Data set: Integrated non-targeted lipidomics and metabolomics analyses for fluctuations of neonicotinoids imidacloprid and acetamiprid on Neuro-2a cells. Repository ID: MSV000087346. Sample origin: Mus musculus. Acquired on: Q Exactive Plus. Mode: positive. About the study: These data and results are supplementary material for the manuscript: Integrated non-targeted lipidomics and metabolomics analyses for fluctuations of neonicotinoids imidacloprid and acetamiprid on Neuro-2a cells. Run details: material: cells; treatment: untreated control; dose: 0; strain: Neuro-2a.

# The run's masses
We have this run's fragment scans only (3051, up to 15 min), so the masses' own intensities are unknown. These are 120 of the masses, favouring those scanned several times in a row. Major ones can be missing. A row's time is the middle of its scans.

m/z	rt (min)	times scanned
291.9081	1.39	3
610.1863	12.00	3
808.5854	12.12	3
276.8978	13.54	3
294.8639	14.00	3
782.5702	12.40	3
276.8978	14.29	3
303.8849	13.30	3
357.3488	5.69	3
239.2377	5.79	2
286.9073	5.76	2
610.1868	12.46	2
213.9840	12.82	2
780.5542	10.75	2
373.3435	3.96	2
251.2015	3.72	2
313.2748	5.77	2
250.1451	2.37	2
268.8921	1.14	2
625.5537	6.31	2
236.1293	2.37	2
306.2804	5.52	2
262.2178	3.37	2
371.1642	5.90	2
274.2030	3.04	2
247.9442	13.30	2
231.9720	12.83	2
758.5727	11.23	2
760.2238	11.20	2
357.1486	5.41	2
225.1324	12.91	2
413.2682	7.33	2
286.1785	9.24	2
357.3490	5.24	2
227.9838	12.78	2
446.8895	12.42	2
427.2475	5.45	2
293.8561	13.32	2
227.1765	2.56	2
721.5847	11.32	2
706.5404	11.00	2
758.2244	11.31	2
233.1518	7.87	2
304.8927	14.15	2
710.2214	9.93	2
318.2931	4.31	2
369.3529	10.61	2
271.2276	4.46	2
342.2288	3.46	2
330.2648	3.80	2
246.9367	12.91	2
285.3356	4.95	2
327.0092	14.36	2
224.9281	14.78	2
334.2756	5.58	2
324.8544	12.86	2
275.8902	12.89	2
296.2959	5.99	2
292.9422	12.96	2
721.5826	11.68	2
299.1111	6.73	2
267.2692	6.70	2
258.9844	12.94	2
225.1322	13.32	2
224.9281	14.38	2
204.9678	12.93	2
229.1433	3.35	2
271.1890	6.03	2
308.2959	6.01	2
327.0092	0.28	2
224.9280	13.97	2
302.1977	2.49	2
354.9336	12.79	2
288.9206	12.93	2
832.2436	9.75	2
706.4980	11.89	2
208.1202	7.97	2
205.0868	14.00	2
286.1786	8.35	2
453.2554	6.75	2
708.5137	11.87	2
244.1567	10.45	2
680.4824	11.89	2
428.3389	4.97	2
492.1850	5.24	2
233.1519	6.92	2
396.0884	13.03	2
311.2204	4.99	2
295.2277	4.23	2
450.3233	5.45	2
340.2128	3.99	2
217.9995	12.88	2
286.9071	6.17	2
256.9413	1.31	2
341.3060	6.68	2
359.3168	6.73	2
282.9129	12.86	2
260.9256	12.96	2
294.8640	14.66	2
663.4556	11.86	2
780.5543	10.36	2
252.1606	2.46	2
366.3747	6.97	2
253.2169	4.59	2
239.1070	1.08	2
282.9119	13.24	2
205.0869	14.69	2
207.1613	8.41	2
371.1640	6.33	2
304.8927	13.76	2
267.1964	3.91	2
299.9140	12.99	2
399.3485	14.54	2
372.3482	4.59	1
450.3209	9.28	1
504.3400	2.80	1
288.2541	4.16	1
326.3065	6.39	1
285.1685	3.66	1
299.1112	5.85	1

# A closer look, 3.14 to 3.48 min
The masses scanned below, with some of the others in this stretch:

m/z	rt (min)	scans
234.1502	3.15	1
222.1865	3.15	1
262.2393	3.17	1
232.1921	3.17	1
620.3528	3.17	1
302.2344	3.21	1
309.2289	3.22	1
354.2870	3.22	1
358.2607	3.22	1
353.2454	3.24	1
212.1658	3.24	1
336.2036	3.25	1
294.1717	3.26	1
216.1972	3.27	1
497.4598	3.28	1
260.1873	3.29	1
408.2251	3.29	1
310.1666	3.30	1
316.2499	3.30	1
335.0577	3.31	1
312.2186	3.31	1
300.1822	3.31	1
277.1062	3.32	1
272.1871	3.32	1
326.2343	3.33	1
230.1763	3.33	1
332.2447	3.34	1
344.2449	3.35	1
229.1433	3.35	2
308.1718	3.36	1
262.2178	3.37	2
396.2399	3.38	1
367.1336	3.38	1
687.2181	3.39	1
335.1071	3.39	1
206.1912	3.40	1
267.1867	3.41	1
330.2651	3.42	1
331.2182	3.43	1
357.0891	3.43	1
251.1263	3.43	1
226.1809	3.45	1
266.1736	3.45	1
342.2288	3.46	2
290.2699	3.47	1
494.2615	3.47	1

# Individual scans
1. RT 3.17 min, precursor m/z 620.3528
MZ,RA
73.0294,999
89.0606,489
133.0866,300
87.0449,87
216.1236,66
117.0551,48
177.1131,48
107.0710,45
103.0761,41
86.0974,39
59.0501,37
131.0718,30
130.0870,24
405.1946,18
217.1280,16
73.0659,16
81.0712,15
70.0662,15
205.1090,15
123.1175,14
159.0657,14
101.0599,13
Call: C26H54NO15+; most likely C26H50O15 as [M+NH4]+. No structure assigned. Likely class: Carboxylic acids and derivatives.
Annotated peaks:
73.0294 = C3H5O2+
87.0449 = C4H7O2+
89.0606 = C4H9O2+
103.0761 = C5H11O2+
107.0710 = C4H11O3+
117.0551 = C5H9O3+
133.0866 = C6H13O3+
177.1131 = C8H17O4+
216.1236 = C10H18NO4+
Ranked candidates for C26H50O15 [M+NH4]+:
O=C(O)CCOCCOCCOCCOCCOCCOCCOCCOCCOCCOCCOCCC(=O)O 0.47
something else 0.53

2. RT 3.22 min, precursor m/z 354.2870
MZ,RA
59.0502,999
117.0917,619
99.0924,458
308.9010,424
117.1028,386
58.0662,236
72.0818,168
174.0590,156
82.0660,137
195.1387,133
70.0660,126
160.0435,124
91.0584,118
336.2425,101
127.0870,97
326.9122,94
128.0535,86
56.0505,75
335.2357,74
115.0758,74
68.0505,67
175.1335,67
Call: Fragments with one fitting formula: 127.0870 C6H11N2O+, 117.1028 C5H13N2O+, 117.0917 C6H13O2+, 115.0758 C6H11O2+, 99.0924 C5H11N2+, 82.0660 C5H8N+, 72.0818 C4H10N+, 70.0660 C4H8N+, 68.0505 C4H6N+.

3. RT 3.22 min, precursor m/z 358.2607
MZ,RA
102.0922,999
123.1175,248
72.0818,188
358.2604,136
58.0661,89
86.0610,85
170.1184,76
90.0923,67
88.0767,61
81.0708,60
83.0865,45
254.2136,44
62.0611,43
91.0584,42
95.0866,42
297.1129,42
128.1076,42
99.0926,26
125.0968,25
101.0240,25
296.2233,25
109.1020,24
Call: Formula candidates: C19H36NO5+ 0.61. Assuming C19H36NO5+: assigned product ions: 254.2136 C15H28NO2+, 170.1184 C9H16NO2+, 128.1076 C7H14NO+, 123.1175 C9H15+, 102.0922 C5H12NO+, 95.0866 C7H11+, 90.0923 C4H12NO+, 88.0767 C4H10NO+, 86.0610 C4H8NO+, 83.0865 C6H11+, 81.0708 C6H9+, 72.0818 C4H10N+, 62.0611 C2H8NO+, 58.0661 C3H8N+.

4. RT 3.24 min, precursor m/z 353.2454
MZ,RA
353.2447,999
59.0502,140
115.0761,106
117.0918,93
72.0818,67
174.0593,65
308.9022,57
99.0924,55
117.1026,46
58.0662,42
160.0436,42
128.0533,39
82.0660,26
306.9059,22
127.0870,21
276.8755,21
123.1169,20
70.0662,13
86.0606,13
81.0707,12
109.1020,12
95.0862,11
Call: Fragments with one fitting formula: 117.1026 C5H13N2O+, 117.0918 C6H13O2+, 115.0761 C6H11O2+, 109.1020 C8H13+, 99.0924 C5H11N2+, 95.0862 C7H11+, 86.0606 C4H8NO+, 82.0660 C5H8N+, 81.0707 C6H9+, 72.0818 C4H10N+, 70.0662 C4H8N+.

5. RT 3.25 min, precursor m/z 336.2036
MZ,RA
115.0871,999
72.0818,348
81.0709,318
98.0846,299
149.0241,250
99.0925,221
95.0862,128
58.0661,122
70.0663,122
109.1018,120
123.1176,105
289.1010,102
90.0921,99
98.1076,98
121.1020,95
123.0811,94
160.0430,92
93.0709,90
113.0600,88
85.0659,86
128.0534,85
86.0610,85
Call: Fragments with one fitting formula: 123.1176 C9H15+, 123.0811 C8H11O+, 121.1020 C9H13+, 115.0871 C5H11N2O+, 109.1018 C8H13+, 99.0925 C5H11N2+, 95.0862 C7H11+, 93.0709 C7H9+, 90.0921 C4H12NO+, 86.0610 C4H8NO+, 85.0659 C5H9O+, 81.0709 C6H9+, 72.0818 C4H10N+.

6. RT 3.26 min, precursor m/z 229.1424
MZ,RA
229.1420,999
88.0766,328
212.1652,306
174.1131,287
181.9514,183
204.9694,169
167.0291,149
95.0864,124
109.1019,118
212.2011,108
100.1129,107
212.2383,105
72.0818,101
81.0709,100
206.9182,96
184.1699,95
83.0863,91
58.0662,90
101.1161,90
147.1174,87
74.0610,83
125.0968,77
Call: Fragments with one fitting formula: 125.0968 C8H13O+, 109.1019 C8H13+, 100.1129 C6H14N+, 95.0864 C7H11+, 83.0863 C6H11+, 72.0818 C4H10N+.

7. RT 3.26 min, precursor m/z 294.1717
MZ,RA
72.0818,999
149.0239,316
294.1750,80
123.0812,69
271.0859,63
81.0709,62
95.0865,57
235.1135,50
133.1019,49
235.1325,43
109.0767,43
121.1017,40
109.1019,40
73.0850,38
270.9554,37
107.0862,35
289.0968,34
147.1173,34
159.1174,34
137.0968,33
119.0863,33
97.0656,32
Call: Fragments with one fitting formula: 123.0812 C8H11O+, 95.0865 C7H11+, 81.0709 C6H9+, 72.0818 C4H10N+. Formula candidates: C16H24NO4+ 0.46.

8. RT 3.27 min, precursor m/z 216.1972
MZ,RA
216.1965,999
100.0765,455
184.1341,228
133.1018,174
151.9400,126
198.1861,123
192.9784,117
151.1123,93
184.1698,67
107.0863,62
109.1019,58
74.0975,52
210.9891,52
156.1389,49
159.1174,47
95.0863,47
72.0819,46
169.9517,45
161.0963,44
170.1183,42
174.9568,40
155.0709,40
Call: Tentative composition C12H26NO2+. A better scan would help confirm this.
Annotated peaks:
95.0863 = C7H11+
107.0863 = C8H11+
109.1019 = C8H13+
156.1389 = C9H18NO+
184.1698 = C11H22NO+
198.1861 = C12H24NO+
216.1965 = C12H26NO2+ (precursor)

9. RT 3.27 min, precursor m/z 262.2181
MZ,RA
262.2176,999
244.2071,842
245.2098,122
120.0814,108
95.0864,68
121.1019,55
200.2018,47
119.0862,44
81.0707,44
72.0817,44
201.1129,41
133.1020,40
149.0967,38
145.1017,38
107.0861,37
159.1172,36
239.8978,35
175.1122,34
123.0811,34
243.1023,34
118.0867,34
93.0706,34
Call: Tentative composition C17H28NO+. A better scan would help confirm this.
Annotated peaks:
72.0817 = C4H10N+
81.0707 = C6H9+
95.0864 = C7H11+
107.0861 = C8H11+
119.0862 = C9H11+
120.0814 = C8H10N+
121.1019 = C9H13+
123.0811 = C8H11O+
133.1020 = C10H13+
145.1017 = C11H13+
149.0967 = C10H13O+
159.1172 = C12H15+
175.1122 = C12H15O+
244.2071 = C17H26N+
262.2176 = C17H28NO+ (precursor)

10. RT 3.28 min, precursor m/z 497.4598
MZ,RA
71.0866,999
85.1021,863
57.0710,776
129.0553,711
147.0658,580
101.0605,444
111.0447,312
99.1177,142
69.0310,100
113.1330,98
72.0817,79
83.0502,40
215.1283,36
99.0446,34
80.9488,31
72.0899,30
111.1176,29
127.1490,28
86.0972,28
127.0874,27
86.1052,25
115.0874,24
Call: Ion formula C31H61O4+; adduct and structure open. A better scan would help confirm this.
Annotated peaks:
57.0710 = C4H9+
71.0866 = C5H11+
85.1021 = C6H13+
99.1177 = C7H15+
101.0605 = C5H9O2+
111.0447 = C6H7O2+
113.1330 = C8H17+
129.0553 = C6H9O3+
147.0658 = C6H11O4+

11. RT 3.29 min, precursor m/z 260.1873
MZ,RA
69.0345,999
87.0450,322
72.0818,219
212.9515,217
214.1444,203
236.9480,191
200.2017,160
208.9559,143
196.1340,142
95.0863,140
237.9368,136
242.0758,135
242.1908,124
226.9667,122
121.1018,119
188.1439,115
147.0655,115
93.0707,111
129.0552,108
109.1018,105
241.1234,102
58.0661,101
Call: Fragments with one fitting formula: 129.0552 C6H9O3+, 109.1018 C8H13+, 95.0863 C7H11+, 87.0450 C4H7O2+, 72.0818 C4H10N+, 69.0345 C4H5O+, 58.0661 C3H8N+. Formula candidates: C13H26NO4+ 0.38.

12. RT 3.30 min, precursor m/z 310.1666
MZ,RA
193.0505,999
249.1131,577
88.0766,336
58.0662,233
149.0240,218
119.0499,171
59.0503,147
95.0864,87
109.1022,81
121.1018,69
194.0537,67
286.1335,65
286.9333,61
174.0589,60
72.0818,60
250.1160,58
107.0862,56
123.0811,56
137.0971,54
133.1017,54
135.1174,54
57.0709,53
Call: Formula candidates: C16H24NO5+ 0.58. Assuming C16H24NO5+: fragment formulas: 249.1131 C14H17O4+, 193.0505 C10H9O4+, 149.0240 C8H5O3+, 137.0971 C9H13O+, 135.1174 C10H15+, 133.1017 C10H13+, 123.0811 C8H11O+, 121.1018 C9H13+, 119.0499 C8H7O+, 109.1022 C8H13+, 107.0862 C8H11+, 95.0864 C7H11+, 88.0766 C4H10NO+, 72.0818 C4H10N+, 59.0503 C3H7O+, 58.0662 C3H8N+, 57.0709 C4H9+.

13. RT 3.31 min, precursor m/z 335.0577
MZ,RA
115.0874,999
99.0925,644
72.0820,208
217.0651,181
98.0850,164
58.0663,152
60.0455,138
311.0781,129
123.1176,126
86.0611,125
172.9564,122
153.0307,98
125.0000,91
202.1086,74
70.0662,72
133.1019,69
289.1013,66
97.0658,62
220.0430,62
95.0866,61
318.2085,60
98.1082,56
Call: Fragments with one fitting formula: 133.1019 C10H13+, 123.1176 C9H15+, 115.0874 C5H11N2O+, 99.0925 C5H11N2+, 97.0658 C6H9O+, 95.0866 C7H11+, 86.0611 C4H8NO+.

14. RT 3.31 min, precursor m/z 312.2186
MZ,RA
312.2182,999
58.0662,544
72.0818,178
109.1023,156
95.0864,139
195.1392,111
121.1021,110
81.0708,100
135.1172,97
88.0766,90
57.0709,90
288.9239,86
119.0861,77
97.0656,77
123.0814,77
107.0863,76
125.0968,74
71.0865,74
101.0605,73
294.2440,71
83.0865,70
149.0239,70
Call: Tentative composition C17H30NO4+.
Annotated peaks:
57.0709 = C4H9+
71.0865 = C5H11+
81.0708 = C6H9+
83.0865 = C6H11+
95.0864 = C7H11+
97.0656 = C6H9O+
101.0605 = C5H9O2+
107.0863 = C8H11+
109.1023 = C8H13+
119.0861 = C9H11+
121.1021 = C9H13+
123.0814 = C8H11O+
125.0968 = C8H13O+
135.1172 = C10H15+
149.0239 = C8H5O3+
195.1392 = C12H19O2+
312.2182 = C17H30NO4+ (precursor)

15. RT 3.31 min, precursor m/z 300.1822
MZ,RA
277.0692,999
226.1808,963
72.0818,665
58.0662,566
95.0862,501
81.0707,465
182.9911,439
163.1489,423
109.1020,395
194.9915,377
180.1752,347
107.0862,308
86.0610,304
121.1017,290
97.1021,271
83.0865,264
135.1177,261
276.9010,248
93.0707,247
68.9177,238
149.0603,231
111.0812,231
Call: Neutral losses: C8H13NO5 to 97.1021. Fragments with one fitting formula: 163.1489 C12H19+, 135.1177 C10H15+, 121.1017 C9H13+, 111.0812 C7H11O+, 109.1020 C8H13+, 107.0862 C8H11+, 97.1021 C7H13+, 95.0862 C7H11+, 93.0707 C7H9+, 86.0610 C4H8NO+, 83.0865 C6H11+, 81.0707 C6H9+, 72.0818 C4H10N+.

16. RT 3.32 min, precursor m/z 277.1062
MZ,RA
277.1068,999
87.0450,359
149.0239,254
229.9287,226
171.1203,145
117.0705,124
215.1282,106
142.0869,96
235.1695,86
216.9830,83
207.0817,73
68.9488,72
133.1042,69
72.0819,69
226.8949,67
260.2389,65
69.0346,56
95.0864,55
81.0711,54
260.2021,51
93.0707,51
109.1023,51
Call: Fragments with one fitting formula: 142.0869 C7H12NO2+, 117.0705 C9H9+, 109.1023 C8H13+, 95.0864 C7H11+, 93.0707 C7H9+, 87.0450 C4H7O2+.

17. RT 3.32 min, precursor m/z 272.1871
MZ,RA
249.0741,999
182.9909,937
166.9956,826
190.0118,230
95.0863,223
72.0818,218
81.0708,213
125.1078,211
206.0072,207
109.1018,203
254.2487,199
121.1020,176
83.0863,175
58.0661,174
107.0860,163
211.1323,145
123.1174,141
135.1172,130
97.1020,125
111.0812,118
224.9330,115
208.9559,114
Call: Tentative composition C14H26NO4+. A better scan would help confirm this.

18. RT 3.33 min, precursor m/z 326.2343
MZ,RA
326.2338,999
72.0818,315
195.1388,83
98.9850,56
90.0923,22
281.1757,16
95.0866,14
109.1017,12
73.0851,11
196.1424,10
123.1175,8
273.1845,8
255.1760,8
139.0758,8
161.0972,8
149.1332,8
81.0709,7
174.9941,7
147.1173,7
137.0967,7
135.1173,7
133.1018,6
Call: Formula candidates: C18H32NO4+ 0.58. Assuming C18H32NO4+: assigned ions: 281.1757 C16H25O4+, 195.1388 C12H19O2+, 95.0866 C7H11+, 90.0923 C4H12NO+, 72.0818 C4H10N+. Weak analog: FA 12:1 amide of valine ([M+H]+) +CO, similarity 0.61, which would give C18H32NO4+.

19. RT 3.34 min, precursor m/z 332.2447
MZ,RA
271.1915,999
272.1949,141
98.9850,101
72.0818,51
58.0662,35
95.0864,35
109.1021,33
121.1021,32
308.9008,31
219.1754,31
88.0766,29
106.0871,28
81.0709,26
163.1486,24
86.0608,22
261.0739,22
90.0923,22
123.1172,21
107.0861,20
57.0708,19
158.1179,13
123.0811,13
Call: Formula candidates: C17H34NO5+ 0.58. Assuming C17H34NO5+: fragments: 271.1915 C15H27O4+, 72.0818 C4H10N+.

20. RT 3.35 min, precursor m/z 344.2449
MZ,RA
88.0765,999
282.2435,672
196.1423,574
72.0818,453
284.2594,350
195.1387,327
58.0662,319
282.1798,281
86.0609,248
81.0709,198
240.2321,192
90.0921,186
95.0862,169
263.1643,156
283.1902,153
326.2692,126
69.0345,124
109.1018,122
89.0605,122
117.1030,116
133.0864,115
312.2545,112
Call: Tentative composition C18H34NO5+. This spectrum alone may not be enough to confirm it.
Annotated peaks:
58.0662 = C3H8N+
69.0345 = C4H5O+
72.0818 = C4H10N+
81.0709 = C6H9+
86.0609 = C4H8NO+
88.0765 = C4H10NO+
90.0921 = C4H12NO+
95.0862 = C7H11+
109.1018 = C8H13+
195.1387 = C12H19O2+
282.2435 = C17H32NO2+

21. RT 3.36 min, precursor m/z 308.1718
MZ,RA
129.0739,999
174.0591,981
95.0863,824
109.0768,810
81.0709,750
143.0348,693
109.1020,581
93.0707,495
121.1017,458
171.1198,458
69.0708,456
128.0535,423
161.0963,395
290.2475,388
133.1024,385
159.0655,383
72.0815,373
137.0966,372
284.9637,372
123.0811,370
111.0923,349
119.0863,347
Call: Tentative composition C14H22N5O3+. This spectrum alone may not be enough to confirm it.
Annotated peaks:
69.0708 = C5H9+
72.0815 = C4H10N+
81.0709 = C6H9+
93.0707 = C7H9+
95.0863 = C7H11+
109.0768 = C6H9N2+
109.1020 = C8H13+
111.0923 = C6H11N2+
119.0863 = C9H11+
121.1017 = C9H13+
123.0811 = C8H11O+
133.1024 = C10H13+
137.0966 = C9H13O+
161.0963 = C11H13O+

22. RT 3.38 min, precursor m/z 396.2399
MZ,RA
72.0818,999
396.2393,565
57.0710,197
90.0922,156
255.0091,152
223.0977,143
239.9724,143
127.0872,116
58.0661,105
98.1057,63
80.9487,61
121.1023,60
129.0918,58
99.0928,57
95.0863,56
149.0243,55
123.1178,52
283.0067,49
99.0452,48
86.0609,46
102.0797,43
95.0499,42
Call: Tentative composition C21H34NO6+.
Annotated peaks:
57.0710 = C4H9+
58.0661 = C3H8N+
72.0818 = C4H10N+
86.0609 = C4H8NO+
90.0922 = C4H12NO+
95.0499 = C6H7O+
95.0863 = C7H11+
99.0452 = C5H7O2+
121.1023 = C9H13+
123.1178 = C9H15+
129.0918 = C7H13O2+
149.0243 = C8H5O3+
223.0977 = C12H15O4+
396.2393 = C21H34NO6+ (precursor)

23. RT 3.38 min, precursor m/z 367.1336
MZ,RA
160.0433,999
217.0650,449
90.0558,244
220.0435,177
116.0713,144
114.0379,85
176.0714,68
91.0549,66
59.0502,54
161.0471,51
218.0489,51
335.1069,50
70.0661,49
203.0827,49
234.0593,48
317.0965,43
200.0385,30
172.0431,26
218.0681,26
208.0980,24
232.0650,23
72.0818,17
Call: [M+H]+ of C17H22N2O5S, probably COC(=O)C(NC(=O)Cc1ccccc1)C1NC(C(=O)O)C(C)(C)S1.
Annotated peaks:
59.0502 = C3H7O+
70.0661 = C4H8N+
90.0558 = C3H8NO2+
91.0549 = C7H7+ benzyl/tropylium
114.0379 = C5H8NS+
116.0713 = C5H10NO2+
160.0433 = C6H10NO2S+ (*C1NC(C(=O)O)C(C)(C)S1)
176.0714 = C10H10NO2+
203.0827 = C11H11N2O2+
217.0650 = C8H13N2O3S+
220.0435 = C11H10NO2S+
234.0593 = C12H12NO2S+
317.0965 = C16H17N2O3S+
335.1069 = C16H19N2O4S+
Ranked candidates for C17H22N2O5S [M+H]+:
COC(=O)C(NC(=O)Cc1ccccc1)C1NC(C(=O)O)C(C)(C)S1 0.71
something else 0.29

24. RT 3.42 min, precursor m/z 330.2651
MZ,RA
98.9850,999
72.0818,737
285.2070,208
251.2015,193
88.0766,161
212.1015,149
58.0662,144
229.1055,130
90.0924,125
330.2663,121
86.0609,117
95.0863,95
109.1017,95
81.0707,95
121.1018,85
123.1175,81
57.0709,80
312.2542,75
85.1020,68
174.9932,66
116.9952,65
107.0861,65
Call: Tentative composition C18H36NO4+.
Annotated peaks:
57.0709 = C4H9+
58.0662 = C3H8N+
72.0818 = C4H10N+
81.0707 = C6H9+
85.1020 = C6H13+
86.0609 = C4H8NO+
88.0766 = C4H10NO+
90.0924 = C4H12NO+
95.0863 = C7H11+
107.0861 = C8H11+
109.1017 = C8H13+
121.1018 = C9H13+
123.1175 = C9H15+
251.2015 = C16H27O2+
285.2070 = C16H29O4+
312.2542 = C18H34NO3+
330.2663 = C18H36NO4+ (precursor)

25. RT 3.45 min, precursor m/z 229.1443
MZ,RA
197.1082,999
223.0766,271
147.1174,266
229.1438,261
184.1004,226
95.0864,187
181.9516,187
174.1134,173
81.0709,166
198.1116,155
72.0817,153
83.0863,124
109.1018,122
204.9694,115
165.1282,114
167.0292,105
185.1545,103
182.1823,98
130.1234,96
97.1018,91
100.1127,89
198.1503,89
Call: Tentative composition C12H21O4+. This spectrum alone may not be enough to confirm it.

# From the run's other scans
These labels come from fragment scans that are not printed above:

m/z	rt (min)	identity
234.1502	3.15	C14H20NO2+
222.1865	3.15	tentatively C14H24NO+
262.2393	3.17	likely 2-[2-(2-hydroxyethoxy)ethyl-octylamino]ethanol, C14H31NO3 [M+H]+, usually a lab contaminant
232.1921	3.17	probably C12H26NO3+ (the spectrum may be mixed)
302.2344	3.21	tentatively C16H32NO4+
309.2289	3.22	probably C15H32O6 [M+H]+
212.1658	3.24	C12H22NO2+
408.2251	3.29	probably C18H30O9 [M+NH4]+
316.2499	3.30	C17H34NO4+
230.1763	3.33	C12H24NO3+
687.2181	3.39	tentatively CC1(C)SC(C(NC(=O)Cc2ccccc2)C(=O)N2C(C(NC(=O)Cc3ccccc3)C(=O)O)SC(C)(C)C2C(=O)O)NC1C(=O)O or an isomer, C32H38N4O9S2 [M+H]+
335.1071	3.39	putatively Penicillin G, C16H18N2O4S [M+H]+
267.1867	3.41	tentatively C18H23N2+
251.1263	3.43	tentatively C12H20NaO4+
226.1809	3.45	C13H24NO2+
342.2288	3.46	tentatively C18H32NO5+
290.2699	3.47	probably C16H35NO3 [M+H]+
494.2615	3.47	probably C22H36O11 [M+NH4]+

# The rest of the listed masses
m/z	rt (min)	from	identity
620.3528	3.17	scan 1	probably C26H50O15 [M+NH4]+
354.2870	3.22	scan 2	not assigned
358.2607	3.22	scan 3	not assigned
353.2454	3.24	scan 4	not assigned
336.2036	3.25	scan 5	not assigned
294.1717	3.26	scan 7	not assigned
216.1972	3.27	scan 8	tentatively C12H26NO2+
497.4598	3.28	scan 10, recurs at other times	probably C31H61O4+ (perhaps background, or a peak's tail)
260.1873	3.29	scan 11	not assigned
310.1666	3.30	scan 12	not assigned
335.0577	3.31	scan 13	not assigned
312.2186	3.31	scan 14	tentatively C17H30NO4+
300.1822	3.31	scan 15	not assigned
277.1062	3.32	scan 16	not assigned
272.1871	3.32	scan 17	tentatively C14H26NO4+
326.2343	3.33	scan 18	not assigned
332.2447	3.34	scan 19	not assigned
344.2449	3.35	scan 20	tentatively C18H34NO5+
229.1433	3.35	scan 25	tentatively C12H21O4+
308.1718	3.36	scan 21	tentatively C14H22N5O3+
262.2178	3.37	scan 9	tentatively C17H28NO+
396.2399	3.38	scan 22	tentatively C21H34NO6+
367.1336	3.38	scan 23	likely COC(=O)C(NC(=O)Cc1ccccc1)C1NC(C(=O)O)C(C)(C)S1, C17H22N2O5S [M+H]+
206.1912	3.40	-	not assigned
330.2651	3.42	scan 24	tentatively C18H36NO4+
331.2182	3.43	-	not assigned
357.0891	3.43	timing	probably [M+Na]+ of the molecule that gives 335.1071 (putatively Penicillin G)
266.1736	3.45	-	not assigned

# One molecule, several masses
- At 3.39 min, 2 masses probably come from one molecule, putatively Penicillin G (C16H18N2O4S): 335.1071 [M+H]+ and 357.0891 [M+Na]+.